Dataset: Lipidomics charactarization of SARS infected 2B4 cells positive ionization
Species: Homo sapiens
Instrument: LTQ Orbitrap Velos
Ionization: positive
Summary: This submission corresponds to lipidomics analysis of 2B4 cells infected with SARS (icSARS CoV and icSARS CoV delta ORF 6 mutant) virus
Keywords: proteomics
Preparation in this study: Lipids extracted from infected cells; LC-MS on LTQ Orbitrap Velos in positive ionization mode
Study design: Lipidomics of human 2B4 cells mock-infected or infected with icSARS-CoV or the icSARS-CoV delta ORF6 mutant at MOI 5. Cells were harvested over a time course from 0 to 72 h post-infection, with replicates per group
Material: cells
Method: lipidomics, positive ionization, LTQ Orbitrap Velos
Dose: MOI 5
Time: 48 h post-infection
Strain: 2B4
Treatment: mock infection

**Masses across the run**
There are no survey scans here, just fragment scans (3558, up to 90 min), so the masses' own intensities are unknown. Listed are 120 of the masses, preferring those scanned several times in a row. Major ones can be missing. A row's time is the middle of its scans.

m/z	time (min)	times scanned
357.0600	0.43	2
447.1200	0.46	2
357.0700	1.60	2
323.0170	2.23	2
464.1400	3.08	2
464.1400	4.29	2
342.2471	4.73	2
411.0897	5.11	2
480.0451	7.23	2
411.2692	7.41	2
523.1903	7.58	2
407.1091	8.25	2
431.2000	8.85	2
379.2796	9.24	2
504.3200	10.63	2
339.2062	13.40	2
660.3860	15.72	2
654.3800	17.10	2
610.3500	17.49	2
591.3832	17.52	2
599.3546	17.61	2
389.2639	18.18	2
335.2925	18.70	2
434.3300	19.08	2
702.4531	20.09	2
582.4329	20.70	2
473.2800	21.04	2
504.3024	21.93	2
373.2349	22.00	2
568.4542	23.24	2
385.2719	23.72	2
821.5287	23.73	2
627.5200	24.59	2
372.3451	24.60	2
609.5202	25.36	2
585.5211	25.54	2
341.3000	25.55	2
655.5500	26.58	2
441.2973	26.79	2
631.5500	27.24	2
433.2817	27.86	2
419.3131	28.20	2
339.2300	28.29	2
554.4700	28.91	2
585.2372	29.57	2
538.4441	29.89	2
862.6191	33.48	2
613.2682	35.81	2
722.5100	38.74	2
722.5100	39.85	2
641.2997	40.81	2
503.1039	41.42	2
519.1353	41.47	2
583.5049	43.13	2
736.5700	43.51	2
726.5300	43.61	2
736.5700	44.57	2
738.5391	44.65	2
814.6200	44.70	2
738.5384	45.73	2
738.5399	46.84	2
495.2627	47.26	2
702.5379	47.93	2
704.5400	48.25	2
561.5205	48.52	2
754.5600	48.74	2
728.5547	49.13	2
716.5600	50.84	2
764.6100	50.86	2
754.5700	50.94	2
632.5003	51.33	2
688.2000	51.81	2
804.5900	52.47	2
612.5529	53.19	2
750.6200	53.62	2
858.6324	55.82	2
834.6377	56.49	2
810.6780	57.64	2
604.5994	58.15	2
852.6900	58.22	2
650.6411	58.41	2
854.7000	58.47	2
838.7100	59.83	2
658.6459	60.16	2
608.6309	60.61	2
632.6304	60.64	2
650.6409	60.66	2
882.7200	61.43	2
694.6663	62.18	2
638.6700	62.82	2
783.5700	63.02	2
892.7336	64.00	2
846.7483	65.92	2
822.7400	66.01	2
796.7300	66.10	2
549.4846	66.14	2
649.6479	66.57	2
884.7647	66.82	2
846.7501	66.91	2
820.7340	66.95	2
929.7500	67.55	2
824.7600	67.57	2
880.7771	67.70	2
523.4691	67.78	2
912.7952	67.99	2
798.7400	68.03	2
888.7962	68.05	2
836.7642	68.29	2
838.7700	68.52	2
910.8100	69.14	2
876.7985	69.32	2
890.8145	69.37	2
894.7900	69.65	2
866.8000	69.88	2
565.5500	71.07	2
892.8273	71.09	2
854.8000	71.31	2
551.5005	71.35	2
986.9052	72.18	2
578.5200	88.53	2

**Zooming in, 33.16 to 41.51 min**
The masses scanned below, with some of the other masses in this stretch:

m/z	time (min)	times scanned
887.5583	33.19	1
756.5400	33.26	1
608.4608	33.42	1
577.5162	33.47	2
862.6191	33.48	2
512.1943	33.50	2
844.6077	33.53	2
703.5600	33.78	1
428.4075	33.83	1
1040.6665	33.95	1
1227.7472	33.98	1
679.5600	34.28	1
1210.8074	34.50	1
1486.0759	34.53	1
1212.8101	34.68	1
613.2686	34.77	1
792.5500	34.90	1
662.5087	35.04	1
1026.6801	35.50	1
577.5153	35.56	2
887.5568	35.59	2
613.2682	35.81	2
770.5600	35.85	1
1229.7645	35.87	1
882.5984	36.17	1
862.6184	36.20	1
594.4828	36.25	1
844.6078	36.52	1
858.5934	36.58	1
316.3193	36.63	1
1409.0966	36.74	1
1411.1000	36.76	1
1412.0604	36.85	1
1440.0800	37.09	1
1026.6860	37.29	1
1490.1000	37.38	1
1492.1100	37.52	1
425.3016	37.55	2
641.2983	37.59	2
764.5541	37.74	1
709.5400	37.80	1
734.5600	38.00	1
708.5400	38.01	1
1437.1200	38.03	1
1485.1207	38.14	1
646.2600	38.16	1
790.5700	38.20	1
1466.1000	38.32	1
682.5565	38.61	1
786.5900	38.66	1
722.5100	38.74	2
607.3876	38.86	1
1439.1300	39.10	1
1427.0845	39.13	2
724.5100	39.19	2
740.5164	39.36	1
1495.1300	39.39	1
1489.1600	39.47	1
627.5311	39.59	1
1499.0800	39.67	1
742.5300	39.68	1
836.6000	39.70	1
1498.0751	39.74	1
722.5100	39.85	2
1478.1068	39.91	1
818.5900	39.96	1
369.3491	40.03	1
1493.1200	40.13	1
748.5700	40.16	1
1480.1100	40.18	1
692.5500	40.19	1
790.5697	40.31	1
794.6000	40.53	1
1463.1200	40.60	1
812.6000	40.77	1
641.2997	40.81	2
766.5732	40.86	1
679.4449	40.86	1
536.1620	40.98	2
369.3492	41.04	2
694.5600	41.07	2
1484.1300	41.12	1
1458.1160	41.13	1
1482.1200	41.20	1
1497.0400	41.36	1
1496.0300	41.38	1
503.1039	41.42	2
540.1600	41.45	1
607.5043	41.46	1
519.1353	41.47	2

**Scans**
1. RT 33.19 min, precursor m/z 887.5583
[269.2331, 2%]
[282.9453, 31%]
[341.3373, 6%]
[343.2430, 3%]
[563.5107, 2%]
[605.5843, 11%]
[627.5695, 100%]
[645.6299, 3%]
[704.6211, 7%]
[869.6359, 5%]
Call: C45H85NaO13P+; most likely C45H85O13P as [M+Na]+. No structure assigned. A better scan would help confirm this.
Fragment ions: m/z 627.5695 C42H75O3+ | m/z 605.5843 C40H77O3+ | m/z 282.9453 C4H5NaO11P+

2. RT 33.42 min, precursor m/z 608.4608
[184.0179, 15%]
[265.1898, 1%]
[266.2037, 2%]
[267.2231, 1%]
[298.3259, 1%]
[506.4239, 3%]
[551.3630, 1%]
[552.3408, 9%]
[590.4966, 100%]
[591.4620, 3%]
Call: Composition C32H67NO7P+; not identified further. A better scan would help confirm this. Much of the strong signal is not assigned to this ion.

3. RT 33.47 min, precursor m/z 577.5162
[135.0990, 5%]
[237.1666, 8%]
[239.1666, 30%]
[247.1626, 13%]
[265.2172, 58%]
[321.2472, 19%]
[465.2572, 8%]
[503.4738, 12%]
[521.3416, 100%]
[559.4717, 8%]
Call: Composition C37H69O4+; not identified further. A better scan would help confirm this.

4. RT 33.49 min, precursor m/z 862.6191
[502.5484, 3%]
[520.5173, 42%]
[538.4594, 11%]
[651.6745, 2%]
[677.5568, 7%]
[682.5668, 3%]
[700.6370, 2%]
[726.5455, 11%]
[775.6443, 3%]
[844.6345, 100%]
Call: Tentative composition C46H88NO13+. A better scan would help confirm this. Much of the strong signal is not assigned to this ion.

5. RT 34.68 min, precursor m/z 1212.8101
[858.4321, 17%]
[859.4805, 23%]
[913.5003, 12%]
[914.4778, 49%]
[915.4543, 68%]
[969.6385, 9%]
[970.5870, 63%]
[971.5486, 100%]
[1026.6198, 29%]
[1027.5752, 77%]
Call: Tentative composition C61H109N11NaO12+. What was isolated is the M+2 isotope of that ion.

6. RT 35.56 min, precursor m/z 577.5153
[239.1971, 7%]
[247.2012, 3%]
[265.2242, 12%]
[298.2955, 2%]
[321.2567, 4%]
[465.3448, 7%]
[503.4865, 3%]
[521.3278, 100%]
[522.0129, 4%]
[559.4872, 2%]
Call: Tentative composition C37H69O4+. A better scan would help confirm this. Much of the strong signal is not assigned to this ion.

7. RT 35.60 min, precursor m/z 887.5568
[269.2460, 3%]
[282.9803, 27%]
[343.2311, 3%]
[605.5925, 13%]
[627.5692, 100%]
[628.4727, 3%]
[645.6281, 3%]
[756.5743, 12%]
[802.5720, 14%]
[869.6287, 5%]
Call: C45H85NaO13P+; most likely C45H85O13P as [M+Na]+. No structure assigned. A better scan would help confirm this.
Fragment ions: m/z 627.5692 C42H75O3+ | m/z 282.9803 C5H9NaO10P+

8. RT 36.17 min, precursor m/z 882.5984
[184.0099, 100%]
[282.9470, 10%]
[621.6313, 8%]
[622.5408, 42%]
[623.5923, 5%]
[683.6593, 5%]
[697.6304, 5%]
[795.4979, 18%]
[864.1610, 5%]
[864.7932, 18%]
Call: Tentative composition C52H85NO8P+. A better scan would help confirm this.

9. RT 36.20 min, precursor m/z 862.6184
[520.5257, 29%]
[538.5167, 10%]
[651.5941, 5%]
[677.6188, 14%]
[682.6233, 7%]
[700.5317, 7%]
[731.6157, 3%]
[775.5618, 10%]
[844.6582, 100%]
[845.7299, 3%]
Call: Tentative composition C46H88NO13+. A better scan would help confirm this. Much of the strong signal is not assigned to this ion.

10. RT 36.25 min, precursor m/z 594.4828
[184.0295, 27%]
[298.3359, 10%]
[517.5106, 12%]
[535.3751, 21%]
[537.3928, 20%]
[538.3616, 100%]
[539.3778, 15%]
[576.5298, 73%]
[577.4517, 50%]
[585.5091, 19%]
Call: Composition C32H69NO6P+; not identified further. A better scan would help confirm this. Much of the strong signal is not assigned to this ion.

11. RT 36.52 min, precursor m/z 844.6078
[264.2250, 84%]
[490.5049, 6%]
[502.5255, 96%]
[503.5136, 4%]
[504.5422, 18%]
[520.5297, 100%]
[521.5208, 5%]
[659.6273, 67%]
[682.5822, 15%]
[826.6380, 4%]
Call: Tentative composition C46H86NO12+. A better scan would help confirm this.

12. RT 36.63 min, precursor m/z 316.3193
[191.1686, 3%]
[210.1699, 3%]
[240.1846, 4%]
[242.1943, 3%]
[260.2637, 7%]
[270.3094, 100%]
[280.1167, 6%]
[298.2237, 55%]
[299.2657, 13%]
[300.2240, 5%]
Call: Tentative composition C19H42NO2+.

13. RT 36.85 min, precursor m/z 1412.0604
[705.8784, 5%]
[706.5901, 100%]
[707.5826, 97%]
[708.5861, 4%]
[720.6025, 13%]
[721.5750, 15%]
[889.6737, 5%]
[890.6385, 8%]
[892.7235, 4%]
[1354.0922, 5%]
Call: Tentative composition C76H153N2O16P2+. Another ion of the same compound would help confirm this. Much of the strong signal is not assigned to this ion.

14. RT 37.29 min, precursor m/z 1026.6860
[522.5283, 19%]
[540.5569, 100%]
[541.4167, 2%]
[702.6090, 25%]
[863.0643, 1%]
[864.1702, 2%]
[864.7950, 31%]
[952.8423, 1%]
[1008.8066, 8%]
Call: Tentative composition C52H100NO18+. A better scan would help confirm this. Much of the strong signal is not assigned to this ion.

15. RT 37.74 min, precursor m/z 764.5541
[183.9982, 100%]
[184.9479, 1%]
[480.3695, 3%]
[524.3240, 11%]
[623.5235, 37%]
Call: Tentative composition C44H79NO7P+. A better scan would help confirm this. Much of the strong signal is not assigned to this ion.

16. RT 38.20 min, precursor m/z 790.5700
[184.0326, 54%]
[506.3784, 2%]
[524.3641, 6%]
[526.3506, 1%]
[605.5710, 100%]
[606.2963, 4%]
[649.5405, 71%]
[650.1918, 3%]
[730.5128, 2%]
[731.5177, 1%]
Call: Tentative composition C46H81NO7P+.
Fragment ions: m/z 649.5405 C43H71NO3+•

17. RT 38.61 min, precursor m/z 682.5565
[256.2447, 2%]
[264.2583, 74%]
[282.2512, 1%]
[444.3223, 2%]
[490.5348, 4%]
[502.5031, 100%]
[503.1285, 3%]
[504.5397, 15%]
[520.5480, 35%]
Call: Tentative composition C40H76NO7+. A better scan would help confirm this.

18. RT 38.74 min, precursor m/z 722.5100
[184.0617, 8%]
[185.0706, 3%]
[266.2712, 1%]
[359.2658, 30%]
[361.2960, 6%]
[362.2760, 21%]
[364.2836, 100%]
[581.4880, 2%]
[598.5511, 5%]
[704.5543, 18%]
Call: Composition C41H73NO7P+; not identified further. A better scan would help confirm this.
Fragment ions: m/z 598.5511 C40H72NO2+ | m/z 364.2836 C22H38NO3+

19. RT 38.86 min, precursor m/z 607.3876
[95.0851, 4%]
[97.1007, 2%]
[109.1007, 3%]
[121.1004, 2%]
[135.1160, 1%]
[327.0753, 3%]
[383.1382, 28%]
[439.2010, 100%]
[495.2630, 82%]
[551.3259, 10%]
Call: C38H56O4P+; most likely C38H55O4P as [M+H]+. No structure assigned.
Possible structures for C38H55O4P [M+H]+ (probability): CC(C)(C)c1ccc(OP(=O)(Oc2ccc(C(C)(C)C)cc2C(C)(C)C)Oc2ccc(C(C)(C)C)cc2C(C)(C)C)cc1 (in silico), p=16% | (2-tert-butylphenyl) bis(2,4-ditert-butylphenyl) phosphate, CC(C)(C)c1ccc(OP(=O)(Oc2ccccc2C(C)(C)C)Oc2ccc(C(C)(C)C)cc2C(C)(C)C)c(C(C)(C)C)c1, p=4% | not listed, p=80%
Fragment ions: m/z 551.3259 C34H48O4P+ (loss of C4H8) | m/z 495.2630 C30H40O4P+ | m/z 439.2010 C26H32O4P+ | m/z 383.1382 C22H24O4P+ | m/z 95.0851 C7H11+

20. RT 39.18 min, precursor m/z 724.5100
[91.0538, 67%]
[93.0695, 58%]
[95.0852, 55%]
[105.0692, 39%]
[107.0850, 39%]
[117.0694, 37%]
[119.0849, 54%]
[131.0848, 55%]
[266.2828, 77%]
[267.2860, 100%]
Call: Small ions: 131.0848 C10H11+, 119.0849 C9H11+, 117.0694 C9H9+, 107.0850 C8H11+, 105.0692 C8H9+, 95.0852 C7H11+, 93.0695 C7H9+, 91.0538 C7H7+.

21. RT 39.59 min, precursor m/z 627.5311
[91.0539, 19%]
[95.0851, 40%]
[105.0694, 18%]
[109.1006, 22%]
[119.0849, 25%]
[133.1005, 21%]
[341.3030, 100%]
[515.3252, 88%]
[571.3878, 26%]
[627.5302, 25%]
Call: Tentative composition C41H71O4+.
Fragment ions: m/z 627.5302 C41H71O4+ precursor | m/z 341.3030 C21H41O3+ | m/z 133.1005 C10H13+ | m/z 119.0849 C9H11+ | m/z 109.1006 C8H13+ | m/z 105.0694 C8H9+ | m/z 95.0851 C7H11+ | m/z 91.0539 C7H7+

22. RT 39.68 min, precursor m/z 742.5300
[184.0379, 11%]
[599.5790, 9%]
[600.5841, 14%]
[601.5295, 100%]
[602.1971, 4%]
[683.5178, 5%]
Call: Tentative composition C39H78NNaO8P+. A better scan would help confirm this.
Fragment ions: m/z 601.5295 C36H74O4P+ | m/z 184.0379 C11H6NO2+

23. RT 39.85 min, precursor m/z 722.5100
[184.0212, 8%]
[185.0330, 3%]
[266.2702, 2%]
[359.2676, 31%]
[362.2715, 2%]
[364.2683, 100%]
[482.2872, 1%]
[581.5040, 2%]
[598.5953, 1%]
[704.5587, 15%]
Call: Tentative composition C41H73NO7P+. A better scan would help confirm this.

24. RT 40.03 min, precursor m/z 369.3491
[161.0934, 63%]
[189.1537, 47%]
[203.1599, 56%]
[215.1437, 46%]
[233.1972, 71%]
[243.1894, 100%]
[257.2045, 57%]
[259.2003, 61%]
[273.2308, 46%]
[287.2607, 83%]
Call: Tentative composition C27H45+. A better scan would help confirm this. Much of the strong signal is not assigned to this ion.

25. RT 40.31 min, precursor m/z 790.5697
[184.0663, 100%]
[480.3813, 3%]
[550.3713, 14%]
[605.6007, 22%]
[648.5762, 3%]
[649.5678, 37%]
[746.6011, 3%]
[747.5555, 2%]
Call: Tentative composition C46H81NO7P+.

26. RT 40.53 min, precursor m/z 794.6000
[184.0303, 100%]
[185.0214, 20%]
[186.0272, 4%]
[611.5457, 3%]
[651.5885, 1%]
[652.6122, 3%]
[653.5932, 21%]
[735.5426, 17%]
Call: C46H85NO7P+; most likely C46H84NO7P as [M+H]+. No structure assigned. A better scan would help confirm this.

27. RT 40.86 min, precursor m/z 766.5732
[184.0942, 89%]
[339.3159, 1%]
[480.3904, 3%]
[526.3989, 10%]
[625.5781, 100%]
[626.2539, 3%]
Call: Tentative composition C44H81NO7P+. A better scan would help confirm this.
Fragment ions: m/z 625.5781 C42H75NO2+• | m/z 526.3989 C30H57NO4P+

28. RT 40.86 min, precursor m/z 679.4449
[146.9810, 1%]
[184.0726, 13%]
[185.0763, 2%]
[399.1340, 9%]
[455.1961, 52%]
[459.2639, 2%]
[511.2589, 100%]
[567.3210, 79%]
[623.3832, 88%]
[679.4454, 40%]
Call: C42H64O5P+; most likely C42H63O5P as [M+H]+. No structure assigned.
Fragment ions: m/z 679.4454 C42H64O5P+ precursor | m/z 623.3832 C38H56O5P+ (loss of C4H8) | m/z 567.3210 C34H48O5P+ | m/z 511.2589 C30H40O5P+ | m/z 455.1961 C26H32O5P+ | m/z 399.1340 C22H24O5P+

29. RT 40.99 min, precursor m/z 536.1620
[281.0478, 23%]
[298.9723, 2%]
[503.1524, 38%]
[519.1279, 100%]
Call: Reads as siloxane background ion. A better scan would help confirm this.

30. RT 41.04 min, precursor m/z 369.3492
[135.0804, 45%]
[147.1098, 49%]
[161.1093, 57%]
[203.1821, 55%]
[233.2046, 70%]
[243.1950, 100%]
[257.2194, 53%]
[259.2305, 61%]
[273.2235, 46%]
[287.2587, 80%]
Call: Composition C27H45+; not identified further. A better scan would help confirm this. Much of the strong signal is not assigned to this ion.

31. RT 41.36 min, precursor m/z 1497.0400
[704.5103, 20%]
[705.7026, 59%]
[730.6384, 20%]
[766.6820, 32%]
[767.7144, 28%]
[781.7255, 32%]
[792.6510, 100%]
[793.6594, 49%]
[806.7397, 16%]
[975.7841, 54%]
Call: Tentative composition C83H152NO17P2+. A better scan would help confirm this. Much of the strong signal is not assigned to this ion.

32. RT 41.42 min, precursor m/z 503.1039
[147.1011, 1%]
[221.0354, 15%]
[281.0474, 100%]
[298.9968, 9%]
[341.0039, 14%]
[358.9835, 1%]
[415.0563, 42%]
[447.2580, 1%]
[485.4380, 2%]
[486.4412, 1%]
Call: Probably not a sample metabolite as such: nickel adduct ion, NiC15H31N3O10S+.

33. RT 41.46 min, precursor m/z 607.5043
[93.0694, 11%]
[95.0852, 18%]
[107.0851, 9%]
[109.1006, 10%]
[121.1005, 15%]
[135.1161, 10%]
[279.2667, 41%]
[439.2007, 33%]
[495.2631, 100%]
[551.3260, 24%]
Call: Small ions: 135.1161 C10H15+, 121.1005 C9H13+, 109.1006 C8H13+, 107.0851 C8H11+, 95.0852 C7H11+, 93.0694 C7H9+.

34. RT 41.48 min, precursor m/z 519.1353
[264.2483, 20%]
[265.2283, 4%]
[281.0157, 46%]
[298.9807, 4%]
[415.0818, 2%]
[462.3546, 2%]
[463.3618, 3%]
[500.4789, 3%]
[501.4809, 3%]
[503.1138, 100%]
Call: Reads as siloxane background ion. A better scan would help confirm this.

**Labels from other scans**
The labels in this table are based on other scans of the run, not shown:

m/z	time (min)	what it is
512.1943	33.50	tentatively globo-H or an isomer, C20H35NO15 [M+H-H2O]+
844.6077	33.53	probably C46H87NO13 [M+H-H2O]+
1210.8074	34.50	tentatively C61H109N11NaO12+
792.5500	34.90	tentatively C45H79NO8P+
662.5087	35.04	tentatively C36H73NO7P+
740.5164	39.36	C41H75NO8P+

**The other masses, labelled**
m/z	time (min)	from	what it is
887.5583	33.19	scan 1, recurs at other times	probably C45H85O13P [M+Na]+ (perhaps background, or a peak's tail)
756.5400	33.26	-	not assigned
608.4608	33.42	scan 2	probably C32H67NO7P+ (the spectrum may be mixed)
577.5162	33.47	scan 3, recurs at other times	probably C37H69O4+ (perhaps background, or a peak's tail)
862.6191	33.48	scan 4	tentatively C46H88NO13+ (the spectrum may be mixed)
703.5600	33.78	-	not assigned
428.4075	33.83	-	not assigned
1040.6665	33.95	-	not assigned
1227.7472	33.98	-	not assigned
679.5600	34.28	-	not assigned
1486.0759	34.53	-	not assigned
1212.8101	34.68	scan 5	perhaps an isotope peak of C61H109N11NaO12+
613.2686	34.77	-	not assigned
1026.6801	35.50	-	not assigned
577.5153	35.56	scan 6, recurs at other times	tentatively C37H69O4+ (the spectrum may be mixed) (perhaps background, or a peak's tail)
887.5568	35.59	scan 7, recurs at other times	probably C45H85O13P [M+Na]+ (perhaps background, or a peak's tail)
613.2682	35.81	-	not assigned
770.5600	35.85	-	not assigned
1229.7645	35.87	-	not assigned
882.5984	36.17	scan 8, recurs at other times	tentatively C52H85NO8P+ (perhaps background, or a peak's tail)
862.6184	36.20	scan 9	tentatively C46H88NO13+ (the spectrum may be mixed)
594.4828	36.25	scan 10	probably C32H69NO6P+ (the spectrum may be mixed)
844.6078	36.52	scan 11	tentatively C46H86NO12+
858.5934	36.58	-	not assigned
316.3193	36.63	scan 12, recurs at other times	tentatively C19H42NO2+ (perhaps background, or a peak's tail)
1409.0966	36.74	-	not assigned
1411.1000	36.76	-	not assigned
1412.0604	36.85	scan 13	tentatively C76H153N2O16P2+ (the spectrum may be mixed)
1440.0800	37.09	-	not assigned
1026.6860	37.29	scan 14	tentatively C52H100NO18+ (the spectrum may be mixed)
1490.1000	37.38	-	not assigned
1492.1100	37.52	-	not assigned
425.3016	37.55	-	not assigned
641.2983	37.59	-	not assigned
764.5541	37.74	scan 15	tentatively C44H79NO7P+ (the spectrum may be mixed)
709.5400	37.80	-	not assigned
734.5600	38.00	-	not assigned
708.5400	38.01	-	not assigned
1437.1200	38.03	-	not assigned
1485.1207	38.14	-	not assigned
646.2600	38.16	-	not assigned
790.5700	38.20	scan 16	tentatively C46H81NO7P+
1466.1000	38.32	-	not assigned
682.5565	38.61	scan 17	tentatively C40H76NO7+
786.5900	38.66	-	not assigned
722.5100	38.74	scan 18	probably C41H73NO7P+
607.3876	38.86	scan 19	probably C38H55O4P [M+H]+
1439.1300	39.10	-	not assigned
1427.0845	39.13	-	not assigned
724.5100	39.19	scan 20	not assigned
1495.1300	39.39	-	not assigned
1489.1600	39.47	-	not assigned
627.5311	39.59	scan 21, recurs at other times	tentatively C41H71O4+ (perhaps background, or a peak's tail)
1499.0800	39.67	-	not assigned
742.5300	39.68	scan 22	tentatively C39H78NNaO8P+
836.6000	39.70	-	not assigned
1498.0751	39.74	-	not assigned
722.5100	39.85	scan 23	tentatively C41H73NO7P+
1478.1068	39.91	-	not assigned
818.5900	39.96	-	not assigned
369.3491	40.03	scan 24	tentatively C27H45+ (the spectrum may be mixed)
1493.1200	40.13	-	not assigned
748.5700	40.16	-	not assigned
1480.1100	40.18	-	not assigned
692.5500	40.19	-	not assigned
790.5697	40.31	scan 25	tentatively C46H81NO7P+
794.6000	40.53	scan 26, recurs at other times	probably C46H84NO7P [M+H]+ (perhaps background, or a peak's tail)
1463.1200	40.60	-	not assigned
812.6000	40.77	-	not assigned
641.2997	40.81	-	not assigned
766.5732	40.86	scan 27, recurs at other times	tentatively C44H81NO7P+ (perhaps background, or a peak's tail)
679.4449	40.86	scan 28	probably C42H63O5P [M+H]+
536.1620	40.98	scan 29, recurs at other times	probably a siloxane background ion (perhaps background, or a peak's tail)
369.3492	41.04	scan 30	probably C27H45+ (the spectrum may be mixed)
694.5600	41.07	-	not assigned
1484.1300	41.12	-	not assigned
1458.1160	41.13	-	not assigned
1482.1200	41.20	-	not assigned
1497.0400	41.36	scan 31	tentatively C83H152NO17P2+ (the spectrum may be mixed)
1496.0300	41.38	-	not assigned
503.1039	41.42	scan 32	probably a nickel adduct ion
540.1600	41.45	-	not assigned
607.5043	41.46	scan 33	not assigned
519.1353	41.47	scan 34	probably a siloxane background ion